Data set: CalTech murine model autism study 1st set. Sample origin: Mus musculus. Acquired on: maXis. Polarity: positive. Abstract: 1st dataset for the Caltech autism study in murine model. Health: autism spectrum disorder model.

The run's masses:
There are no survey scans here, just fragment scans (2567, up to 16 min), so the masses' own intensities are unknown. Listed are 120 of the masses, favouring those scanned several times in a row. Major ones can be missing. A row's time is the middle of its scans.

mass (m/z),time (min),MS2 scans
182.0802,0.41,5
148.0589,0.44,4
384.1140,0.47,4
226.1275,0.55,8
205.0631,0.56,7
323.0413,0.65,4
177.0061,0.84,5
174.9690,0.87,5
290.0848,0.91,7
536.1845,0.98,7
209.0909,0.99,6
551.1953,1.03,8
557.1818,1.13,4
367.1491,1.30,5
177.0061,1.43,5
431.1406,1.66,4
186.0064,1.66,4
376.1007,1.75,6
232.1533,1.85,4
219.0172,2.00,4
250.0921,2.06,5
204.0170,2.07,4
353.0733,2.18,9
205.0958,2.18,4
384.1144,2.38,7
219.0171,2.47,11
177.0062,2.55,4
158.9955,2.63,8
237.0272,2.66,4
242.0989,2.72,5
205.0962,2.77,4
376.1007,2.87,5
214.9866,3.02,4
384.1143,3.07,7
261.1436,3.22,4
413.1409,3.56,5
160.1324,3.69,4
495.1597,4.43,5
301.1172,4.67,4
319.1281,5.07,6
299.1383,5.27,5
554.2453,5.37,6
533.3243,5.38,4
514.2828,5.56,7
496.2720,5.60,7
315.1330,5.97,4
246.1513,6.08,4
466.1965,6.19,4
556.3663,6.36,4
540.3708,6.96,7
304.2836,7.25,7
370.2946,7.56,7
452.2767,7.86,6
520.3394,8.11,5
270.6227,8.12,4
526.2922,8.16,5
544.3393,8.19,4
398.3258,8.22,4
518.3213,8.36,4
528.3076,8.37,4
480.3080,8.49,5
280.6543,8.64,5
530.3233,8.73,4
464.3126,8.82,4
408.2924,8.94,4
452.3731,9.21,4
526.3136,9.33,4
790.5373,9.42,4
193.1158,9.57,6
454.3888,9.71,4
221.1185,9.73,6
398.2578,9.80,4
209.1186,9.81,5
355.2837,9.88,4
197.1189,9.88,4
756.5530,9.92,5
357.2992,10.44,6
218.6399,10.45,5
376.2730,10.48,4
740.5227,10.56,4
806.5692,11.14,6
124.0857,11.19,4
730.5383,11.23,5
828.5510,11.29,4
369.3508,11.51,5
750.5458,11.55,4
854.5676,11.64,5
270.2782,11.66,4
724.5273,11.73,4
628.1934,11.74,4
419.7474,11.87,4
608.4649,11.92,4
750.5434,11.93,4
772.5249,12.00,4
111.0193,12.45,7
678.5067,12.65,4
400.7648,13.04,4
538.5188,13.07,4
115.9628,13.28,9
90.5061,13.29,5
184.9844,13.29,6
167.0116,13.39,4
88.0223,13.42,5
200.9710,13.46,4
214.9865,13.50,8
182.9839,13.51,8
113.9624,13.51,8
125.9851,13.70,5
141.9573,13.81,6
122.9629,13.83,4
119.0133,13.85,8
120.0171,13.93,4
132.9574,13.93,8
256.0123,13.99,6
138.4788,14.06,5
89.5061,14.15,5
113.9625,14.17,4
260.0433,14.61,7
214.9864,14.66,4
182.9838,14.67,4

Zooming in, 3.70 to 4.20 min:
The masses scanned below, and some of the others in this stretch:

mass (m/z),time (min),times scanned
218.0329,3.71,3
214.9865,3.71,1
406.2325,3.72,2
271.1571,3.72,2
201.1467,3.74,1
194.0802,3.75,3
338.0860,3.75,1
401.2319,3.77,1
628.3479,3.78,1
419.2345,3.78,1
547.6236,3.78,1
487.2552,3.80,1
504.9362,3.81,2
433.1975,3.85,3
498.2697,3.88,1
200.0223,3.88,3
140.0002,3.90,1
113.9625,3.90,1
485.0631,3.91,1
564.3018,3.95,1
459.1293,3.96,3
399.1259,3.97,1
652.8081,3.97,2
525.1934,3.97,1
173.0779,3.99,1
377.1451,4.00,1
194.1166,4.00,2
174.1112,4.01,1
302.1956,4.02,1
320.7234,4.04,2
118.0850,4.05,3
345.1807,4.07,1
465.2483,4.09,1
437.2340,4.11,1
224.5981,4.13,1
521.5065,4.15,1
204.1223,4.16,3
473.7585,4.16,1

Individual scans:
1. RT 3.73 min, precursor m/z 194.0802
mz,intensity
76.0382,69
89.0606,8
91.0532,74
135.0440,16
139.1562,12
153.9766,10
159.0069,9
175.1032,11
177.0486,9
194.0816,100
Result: Formula candidates: C10H12NO3+, score 0.82. If right, neutral C10H11NO3, [M+H]+. If C10H12NO3+: fragment formulas: 135.0440 C8H7O2+, 91.0532 C7H7+, 76.0382 C2H6NO2+. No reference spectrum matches.

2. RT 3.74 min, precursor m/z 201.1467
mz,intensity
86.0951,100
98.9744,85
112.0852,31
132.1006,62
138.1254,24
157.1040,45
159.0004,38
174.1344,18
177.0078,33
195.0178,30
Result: Precursor loses HCN to 174.1344. Formula: undetermined. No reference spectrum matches.

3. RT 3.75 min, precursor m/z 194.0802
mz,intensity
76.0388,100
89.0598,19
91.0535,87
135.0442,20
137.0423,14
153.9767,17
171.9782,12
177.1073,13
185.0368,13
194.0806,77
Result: [M+H]+ of C10H11NO3; best candidate, uncertain: Phenylacetylglycine, O=C(O)CNC(=O)Cc1ccccc1. (p = 0.50).
Assigned peaks:
- 76.0388 = C2H6NO2+ (loss of C8H6O)
- 89.0598 = C4H9O2+ (loss of C6H3NO)
- 91.0535 = C7H7+ (loss of C3H5NO3)
- 135.0442 = C8H7O2+ (loss of C2H5NO)
- 194.0806 = C10H12NO3+ (precursor)
Structure candidates for C10H11NO3 [M+H]+, most likely first:
- Phenylacetylglycine, O=C(O)CNC(=O)Cc1ccccc1, p=0.50
- not listed, p=0.50

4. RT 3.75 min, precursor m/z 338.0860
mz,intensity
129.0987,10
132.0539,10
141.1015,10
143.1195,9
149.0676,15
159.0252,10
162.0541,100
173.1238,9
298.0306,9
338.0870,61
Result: Precursor loses C6H8O6 to 162.0541. Formula: undetermined. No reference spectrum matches.

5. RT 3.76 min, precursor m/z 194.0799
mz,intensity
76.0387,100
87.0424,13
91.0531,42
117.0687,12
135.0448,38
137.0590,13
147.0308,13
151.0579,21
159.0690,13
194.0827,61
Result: Tentatively Phenylacetylglycine, O=C(O)CNC(=O)Cc1ccccc1 or a related isomer (C10H11NO3, [M+H]+). (p = 0.57).
Assigned peaks:
- 76.0387 = C2H6NO2+ (loss of C8H6O)
- 87.0424 = C4H7O2+ (loss of C6H5NO)
- 91.0531 = C7H7+ (loss of C3H5NO3)
- 117.0687 = C9H9+ (loss of CH3NO3)
- 137.0590 = C8H9O2+ (loss of C2H3NO)
- 147.0308 = C8H5NO2+•
Structure candidates for C10H11NO3 [M+H]+, most likely first:
- Phenylacetylglycine, O=C(O)CNC(=O)Cc1ccccc1, p=0.42
- not listed, p=0.58

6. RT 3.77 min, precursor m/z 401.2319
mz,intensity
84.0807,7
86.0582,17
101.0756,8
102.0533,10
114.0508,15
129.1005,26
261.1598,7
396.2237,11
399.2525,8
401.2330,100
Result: Small ions: 102.0533 C4H8NO2+, 84.0807 C5H10N+. Formula: undetermined. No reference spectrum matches.

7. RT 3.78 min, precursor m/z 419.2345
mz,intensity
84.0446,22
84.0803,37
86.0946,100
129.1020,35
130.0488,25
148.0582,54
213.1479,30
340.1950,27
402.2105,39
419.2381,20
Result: Small ions: 130.0488 C5H8NO3+, 129.1020 C6H13N2O+, 84.0803 C5H10N+, 84.0446 C4H6NO+. Formula: undetermined. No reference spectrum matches.

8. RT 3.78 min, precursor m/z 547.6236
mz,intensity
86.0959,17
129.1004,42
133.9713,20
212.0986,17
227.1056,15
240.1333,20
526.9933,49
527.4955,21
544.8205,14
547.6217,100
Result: Small ions: 86.0959 C5H12N+. Formula: undetermined. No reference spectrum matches.

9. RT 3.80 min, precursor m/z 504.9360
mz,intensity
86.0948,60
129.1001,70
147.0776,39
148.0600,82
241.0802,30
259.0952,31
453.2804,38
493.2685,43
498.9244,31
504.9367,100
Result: Small ions: 86.0948 C5H12N+. Formula: undetermined. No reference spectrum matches.

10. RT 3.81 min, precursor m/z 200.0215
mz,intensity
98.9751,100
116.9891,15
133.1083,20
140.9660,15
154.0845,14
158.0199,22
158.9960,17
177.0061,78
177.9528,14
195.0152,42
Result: Probably not a sample metabolite as such: calcium adduct ion, CaC6H10NO4+. A better scan would help confirm this. (p = 0.95)

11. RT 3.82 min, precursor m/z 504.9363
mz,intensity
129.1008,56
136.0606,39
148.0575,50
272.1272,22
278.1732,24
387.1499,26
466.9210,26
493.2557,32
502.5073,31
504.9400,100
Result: Formula: undetermined. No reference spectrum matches.

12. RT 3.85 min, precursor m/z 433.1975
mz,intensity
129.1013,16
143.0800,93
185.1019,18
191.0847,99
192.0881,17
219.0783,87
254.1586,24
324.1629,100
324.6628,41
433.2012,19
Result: Small ions: 143.0800 C6H11N2O2+. Formula: undetermined. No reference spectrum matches.

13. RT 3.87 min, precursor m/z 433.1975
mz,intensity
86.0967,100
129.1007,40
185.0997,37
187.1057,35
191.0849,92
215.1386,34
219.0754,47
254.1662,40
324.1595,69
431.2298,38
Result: Small ions: 86.0967 C5H12N+. Formula: undetermined. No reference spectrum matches.

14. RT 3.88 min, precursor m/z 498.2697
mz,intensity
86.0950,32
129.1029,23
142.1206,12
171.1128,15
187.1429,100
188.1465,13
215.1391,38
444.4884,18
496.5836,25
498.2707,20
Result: Small ions: 86.0950 C5H12N+. Formula: undetermined. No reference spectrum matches.

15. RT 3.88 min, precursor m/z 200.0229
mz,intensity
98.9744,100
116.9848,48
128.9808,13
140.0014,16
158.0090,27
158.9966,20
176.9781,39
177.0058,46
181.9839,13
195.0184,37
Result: Probably not a sample metabolite as such: calcium adduct ion, CaC6H10NO4+. A better scan would help confirm this. (p = 0.94)

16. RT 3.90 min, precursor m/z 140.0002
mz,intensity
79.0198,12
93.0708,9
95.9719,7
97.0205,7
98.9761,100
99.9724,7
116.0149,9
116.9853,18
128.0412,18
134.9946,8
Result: Ion formula probably C2H6NO4S+. A better scan would help confirm this.

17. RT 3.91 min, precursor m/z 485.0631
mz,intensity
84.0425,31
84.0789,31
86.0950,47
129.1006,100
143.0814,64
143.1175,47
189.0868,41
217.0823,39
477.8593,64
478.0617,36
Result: Small ions: 143.1175 C7H15N2O+, 86.0950 C5H12N+. Formula: undetermined. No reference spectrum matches.

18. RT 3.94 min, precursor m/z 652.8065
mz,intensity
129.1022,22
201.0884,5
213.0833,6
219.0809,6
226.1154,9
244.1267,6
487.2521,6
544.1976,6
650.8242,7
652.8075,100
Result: Small ions: 129.1022 C6H13N2O+. Formula: undetermined. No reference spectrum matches.

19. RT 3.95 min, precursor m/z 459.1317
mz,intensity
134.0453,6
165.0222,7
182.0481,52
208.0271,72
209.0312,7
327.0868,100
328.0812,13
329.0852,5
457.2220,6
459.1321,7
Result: Likely CSc1nc(NC(=O)NC(C(=O)O)C(C)O)c2ncn(C3OC(CO)C(O)C3O)c2n1 (C16H22N6O8S, [M+H]+). (p = 0.72). Likely class: Purine nucleosides.
Assigned peaks:
- 134.0453 = C5H4N5+
- 165.0222 = C6H5N4S+
Structure candidates for C16H22N6O8S [M+H]+, most likely first:
- CSc1nc(NC(=O)NC(C(=O)O)C(C)O)c2ncn(C3OC(CO)C(O)C3O)c2n1, p=0.72
- not listed, p=0.28

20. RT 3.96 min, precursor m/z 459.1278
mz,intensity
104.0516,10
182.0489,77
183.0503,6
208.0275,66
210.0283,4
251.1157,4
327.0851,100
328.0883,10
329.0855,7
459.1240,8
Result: Likely CSc1nc(NC(=O)NC(C(=O)O)C(C)O)c2ncn(C3OC(CO)C(O)C3O)c2n1 (C16H22N6O8S, [M+H]+). (p = 0.71). Likely class: Purine nucleosides.
Assigned peaks:
- 104.0516 = C4H10NS+
- 182.0489 = C6H8N5S+
- 327.0851 = C11H15N6O4S+ from *n1cnc2c(NC(=O)NC(C(=O)O)C(C)O)nc(SC)nc21
- 459.1240 = C16H23N6O8S+ (precursor)
Structure candidates for C16H22N6O8S [M+H]+, most likely first:
- CSc1nc(NC(=O)NC(C(=O)O)C(C)O)c2ncn(C3OC(CO)C(O)C3O)c2n1, p=0.71
- not listed, p=0.29

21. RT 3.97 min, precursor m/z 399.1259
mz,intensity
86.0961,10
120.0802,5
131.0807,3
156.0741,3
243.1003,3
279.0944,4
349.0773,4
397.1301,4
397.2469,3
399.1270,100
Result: [M+Na]+ of C17H20N4O6; probably Riboflavin, Cc1cc2nc3c(=O)[nH]c(=O)nc-3n(CC(O)C(O)C(O)CO)c2cc1C or a near isomer. (p = 0.80). Likely class: Pteridines and derivatives. This ion alone may not settle the call.
Assigned peaks:
- 86.0961 = C5H12N+
- 120.0802 = C8H10N+
- 131.0807 = C5H11N2O2+
- 156.0741 = C4H11N3NaO2+
- 243.1003 = C15H15O3+ (loss of C2H5N4NaO3)
- 399.1270 = C17H20N4NaO6+ (precursor)

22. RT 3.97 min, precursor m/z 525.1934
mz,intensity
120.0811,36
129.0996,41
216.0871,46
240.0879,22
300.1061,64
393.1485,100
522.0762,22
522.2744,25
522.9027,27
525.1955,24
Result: Ion formula probably C21H29N6O10+. (p = 0.58).
Assigned peaks:
- 120.0811 = C8H10N+
- 216.0871 = C10H10N5O+
- 525.1955 = C21H29N6O10+ (precursor)
Structure candidates for C21H28N6O10 [M+H]+, most likely first:
- COC(=O)NC(C(=O)OC)C(O)Cc1c(C)nc2n(C)c3c(ncn3C3OC(CO)C(O)C3O)c(=O)n12, p=0.39
- not listed, p=0.61

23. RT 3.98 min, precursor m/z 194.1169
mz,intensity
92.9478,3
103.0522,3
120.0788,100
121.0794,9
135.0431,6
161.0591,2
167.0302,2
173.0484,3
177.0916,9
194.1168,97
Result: Composition C11H16NO2+; not identified further. A better scan would help confirm this. Some main peaks are unassigned, so the spectrum may be mixed.

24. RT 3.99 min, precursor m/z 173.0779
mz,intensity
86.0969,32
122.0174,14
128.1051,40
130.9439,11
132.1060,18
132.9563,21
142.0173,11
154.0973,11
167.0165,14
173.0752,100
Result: Formula: undetermined. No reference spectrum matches.

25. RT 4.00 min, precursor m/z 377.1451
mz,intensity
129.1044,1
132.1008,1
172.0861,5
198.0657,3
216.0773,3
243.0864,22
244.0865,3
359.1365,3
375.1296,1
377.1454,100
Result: Comes out with scan 21, and together they fit one molecule, C17H20N4O6, as [M+Na]+ there and [M+H]+ here. [M+H]+ of C17H20N4O6; best candidate, uncertain: Riboflavin, Cc1cc2nc3c(=O)[nH]c(=O)nc-3n(CC(O)C(O)C(O)CO)c2cc1C. (p = 0.68).
Assigned peaks:
- 132.1008 = C6H14NO2+
- 172.0861 = C10H10N3+
- 198.0657 = C11H8N3O+ (loss of C6H13NO5)
- 216.0773 = C13H12O3+•
- 244.0865 = C16H10N3+
- 377.1454 = C17H21N4O6+ (precursor)
Structure candidates for C17H20N4O6 [M+H]+, most likely first:
- Riboflavin, Cc1cc2nc3c(=O)[nH]c(=O)nc-3n(CC(O)C(O)C(O)CO)c2cc1C, p=0.68
- not listed, p=0.32

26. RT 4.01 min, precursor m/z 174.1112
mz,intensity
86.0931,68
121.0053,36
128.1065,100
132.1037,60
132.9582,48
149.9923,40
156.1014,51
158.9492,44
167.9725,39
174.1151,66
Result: Ion C8H16NO3+, likely [M+H]+ of C8H15NO3; structure open.

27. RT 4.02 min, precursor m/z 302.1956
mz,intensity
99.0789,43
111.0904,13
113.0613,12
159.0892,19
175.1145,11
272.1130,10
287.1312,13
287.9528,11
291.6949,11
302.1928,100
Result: Ion formula probably C15H28NO5+. A better scan would help confirm this.

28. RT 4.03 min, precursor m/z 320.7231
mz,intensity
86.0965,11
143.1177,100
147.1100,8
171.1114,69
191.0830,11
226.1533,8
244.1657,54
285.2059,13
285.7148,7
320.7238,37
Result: Small ions: 86.0965 C5H12N+. Formula: undetermined. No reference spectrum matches.

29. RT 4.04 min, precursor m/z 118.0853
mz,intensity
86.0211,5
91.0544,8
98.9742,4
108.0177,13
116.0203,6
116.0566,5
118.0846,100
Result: Ion formula probably C5H12NO2+. A better scan would help confirm this.

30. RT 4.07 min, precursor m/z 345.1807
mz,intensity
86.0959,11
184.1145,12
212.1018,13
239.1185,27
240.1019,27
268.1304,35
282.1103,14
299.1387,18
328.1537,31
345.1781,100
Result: Ion formula probably C19H25N2O4+. (p = 0.87).
Assigned peaks:
- 86.0959 = C5H12N+
- 212.1018 = C11H16O4+•
- 240.1019 = C15H14NO2+ (loss of C4H11NO2)
- 268.1304 = C17H18NO2+ (loss of C2H7NO2)
- 282.1103 = C17H16NO3+
- 299.1387 = C17H19N2O3+ (loss of C2H6O)
- 328.1537 = C19H22NO4+ (loss of NH3)
- 345.1781 = C19H25N2O4+ (precursor)
Structure candidates for C19H21NO4 [M+NH4]+, most likely first:
- 6-Monoacetylmorphine, CC(=O)OC1C=CC2C3Cc4ccc(O)c5c4C2(CCN3C)C1O5, p=0.07
- Naloxone, C=CCN1CCC23c4c5ccc(O)c4OC2C(=O)CCC3(O)C1C5, p=0.03
- not listed, p=0.90

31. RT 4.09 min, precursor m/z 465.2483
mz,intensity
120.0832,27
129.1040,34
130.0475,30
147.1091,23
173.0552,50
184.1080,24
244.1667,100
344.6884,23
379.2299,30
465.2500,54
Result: Formula: undetermined. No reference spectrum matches.

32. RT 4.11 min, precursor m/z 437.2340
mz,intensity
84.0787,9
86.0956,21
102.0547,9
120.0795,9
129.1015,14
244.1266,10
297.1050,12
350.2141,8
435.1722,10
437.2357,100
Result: Small ions: 120.0795 C8H10N+, 102.0547 C4H8NO2+, 86.0956 C5H12N+. Formula: undetermined. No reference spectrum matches.

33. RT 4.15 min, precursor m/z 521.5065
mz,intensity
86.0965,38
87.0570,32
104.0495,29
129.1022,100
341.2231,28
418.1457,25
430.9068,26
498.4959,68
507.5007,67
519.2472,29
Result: Small ions: 129.1022 C6H13N2O+, 104.0495 C7H6N+, 86.0965 C5H12N+. Formula: undetermined. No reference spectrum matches.

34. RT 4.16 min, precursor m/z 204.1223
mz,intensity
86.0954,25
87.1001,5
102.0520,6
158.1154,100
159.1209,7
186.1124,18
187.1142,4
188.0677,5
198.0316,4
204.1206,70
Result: Composition C9H18NO4+; not identified further. A better scan would help confirm this. (p = 0.98).
Assigned peaks:
- 86.0954 = C5H12N+ (loss of C4H6O4)
- 158.1154 = C8H16NO2+ (loss of CH2O2)
- 186.1124 = C9H16NO3+ (loss of H2O)
- 204.1206 = C9H18NO4+ (precursor)

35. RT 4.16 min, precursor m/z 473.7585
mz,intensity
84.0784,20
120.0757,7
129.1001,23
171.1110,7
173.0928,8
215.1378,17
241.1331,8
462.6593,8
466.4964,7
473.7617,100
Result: Formula: undetermined. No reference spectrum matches.

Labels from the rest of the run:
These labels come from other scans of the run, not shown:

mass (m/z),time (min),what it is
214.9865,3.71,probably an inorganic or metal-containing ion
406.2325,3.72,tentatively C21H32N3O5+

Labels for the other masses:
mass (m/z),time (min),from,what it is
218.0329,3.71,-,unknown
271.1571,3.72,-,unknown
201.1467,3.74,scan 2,unknown
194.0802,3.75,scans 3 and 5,"tentatively Phenylacetylglycine, C10H11NO3 [M+H]+"
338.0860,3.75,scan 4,unknown
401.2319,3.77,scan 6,unknown
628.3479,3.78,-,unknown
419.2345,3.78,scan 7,unknown
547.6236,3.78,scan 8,unknown
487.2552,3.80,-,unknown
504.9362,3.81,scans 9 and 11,unknown
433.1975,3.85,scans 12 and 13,unknown
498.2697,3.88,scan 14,unknown
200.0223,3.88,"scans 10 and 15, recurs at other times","probably a calcium adduct ion (perhaps background, or a peak's tail)"
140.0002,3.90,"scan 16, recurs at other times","tentatively C2H6NO4S+ (perhaps background, or a peak's tail)"
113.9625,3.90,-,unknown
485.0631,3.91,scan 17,unknown
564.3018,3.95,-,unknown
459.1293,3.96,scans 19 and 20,"likely CSc1nc(NC(=O)NC(C(=O)O)C(C)O)c2ncn(C3OC(CO)C(O)C3O)c2n1, C16H22N6O8S [M+H]+"
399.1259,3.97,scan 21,"likely Riboflavin or an isomer, C17H20N4O6 [M+Na]+"
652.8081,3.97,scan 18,unknown
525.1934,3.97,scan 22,tentatively C21H29N6O10+
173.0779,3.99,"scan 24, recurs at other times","unknown (perhaps background, or a peak's tail)"
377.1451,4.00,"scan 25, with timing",probably [M+H]+ of the molecule that gives 399.1259 (likely Riboflavin or an isomer)
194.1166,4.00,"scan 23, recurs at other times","probably C11H16NO2+ (the spectrum may be mixed) (perhaps background, or a peak's tail)"
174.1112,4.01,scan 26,probably C8H15NO3 [M+H]+
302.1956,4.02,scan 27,tentatively C15H28NO5+
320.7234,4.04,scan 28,unknown
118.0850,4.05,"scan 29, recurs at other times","tentatively C5H12NO2+ (perhaps background, or a peak's tail)"
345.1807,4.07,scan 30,tentatively C19H25N2O4+
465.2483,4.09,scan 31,unknown
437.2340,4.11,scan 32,unknown
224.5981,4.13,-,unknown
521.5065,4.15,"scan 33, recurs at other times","unknown (perhaps background, or a peak's tail)"
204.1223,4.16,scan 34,probably C9H18NO4+
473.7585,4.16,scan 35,unknown

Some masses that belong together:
- At 3.97 min, 2 masses probably come from one molecule, likely Riboflavin or an isomer (C17H20N4O6): 399.1259 [M+Na]+ and 377.1451 [M+H]+.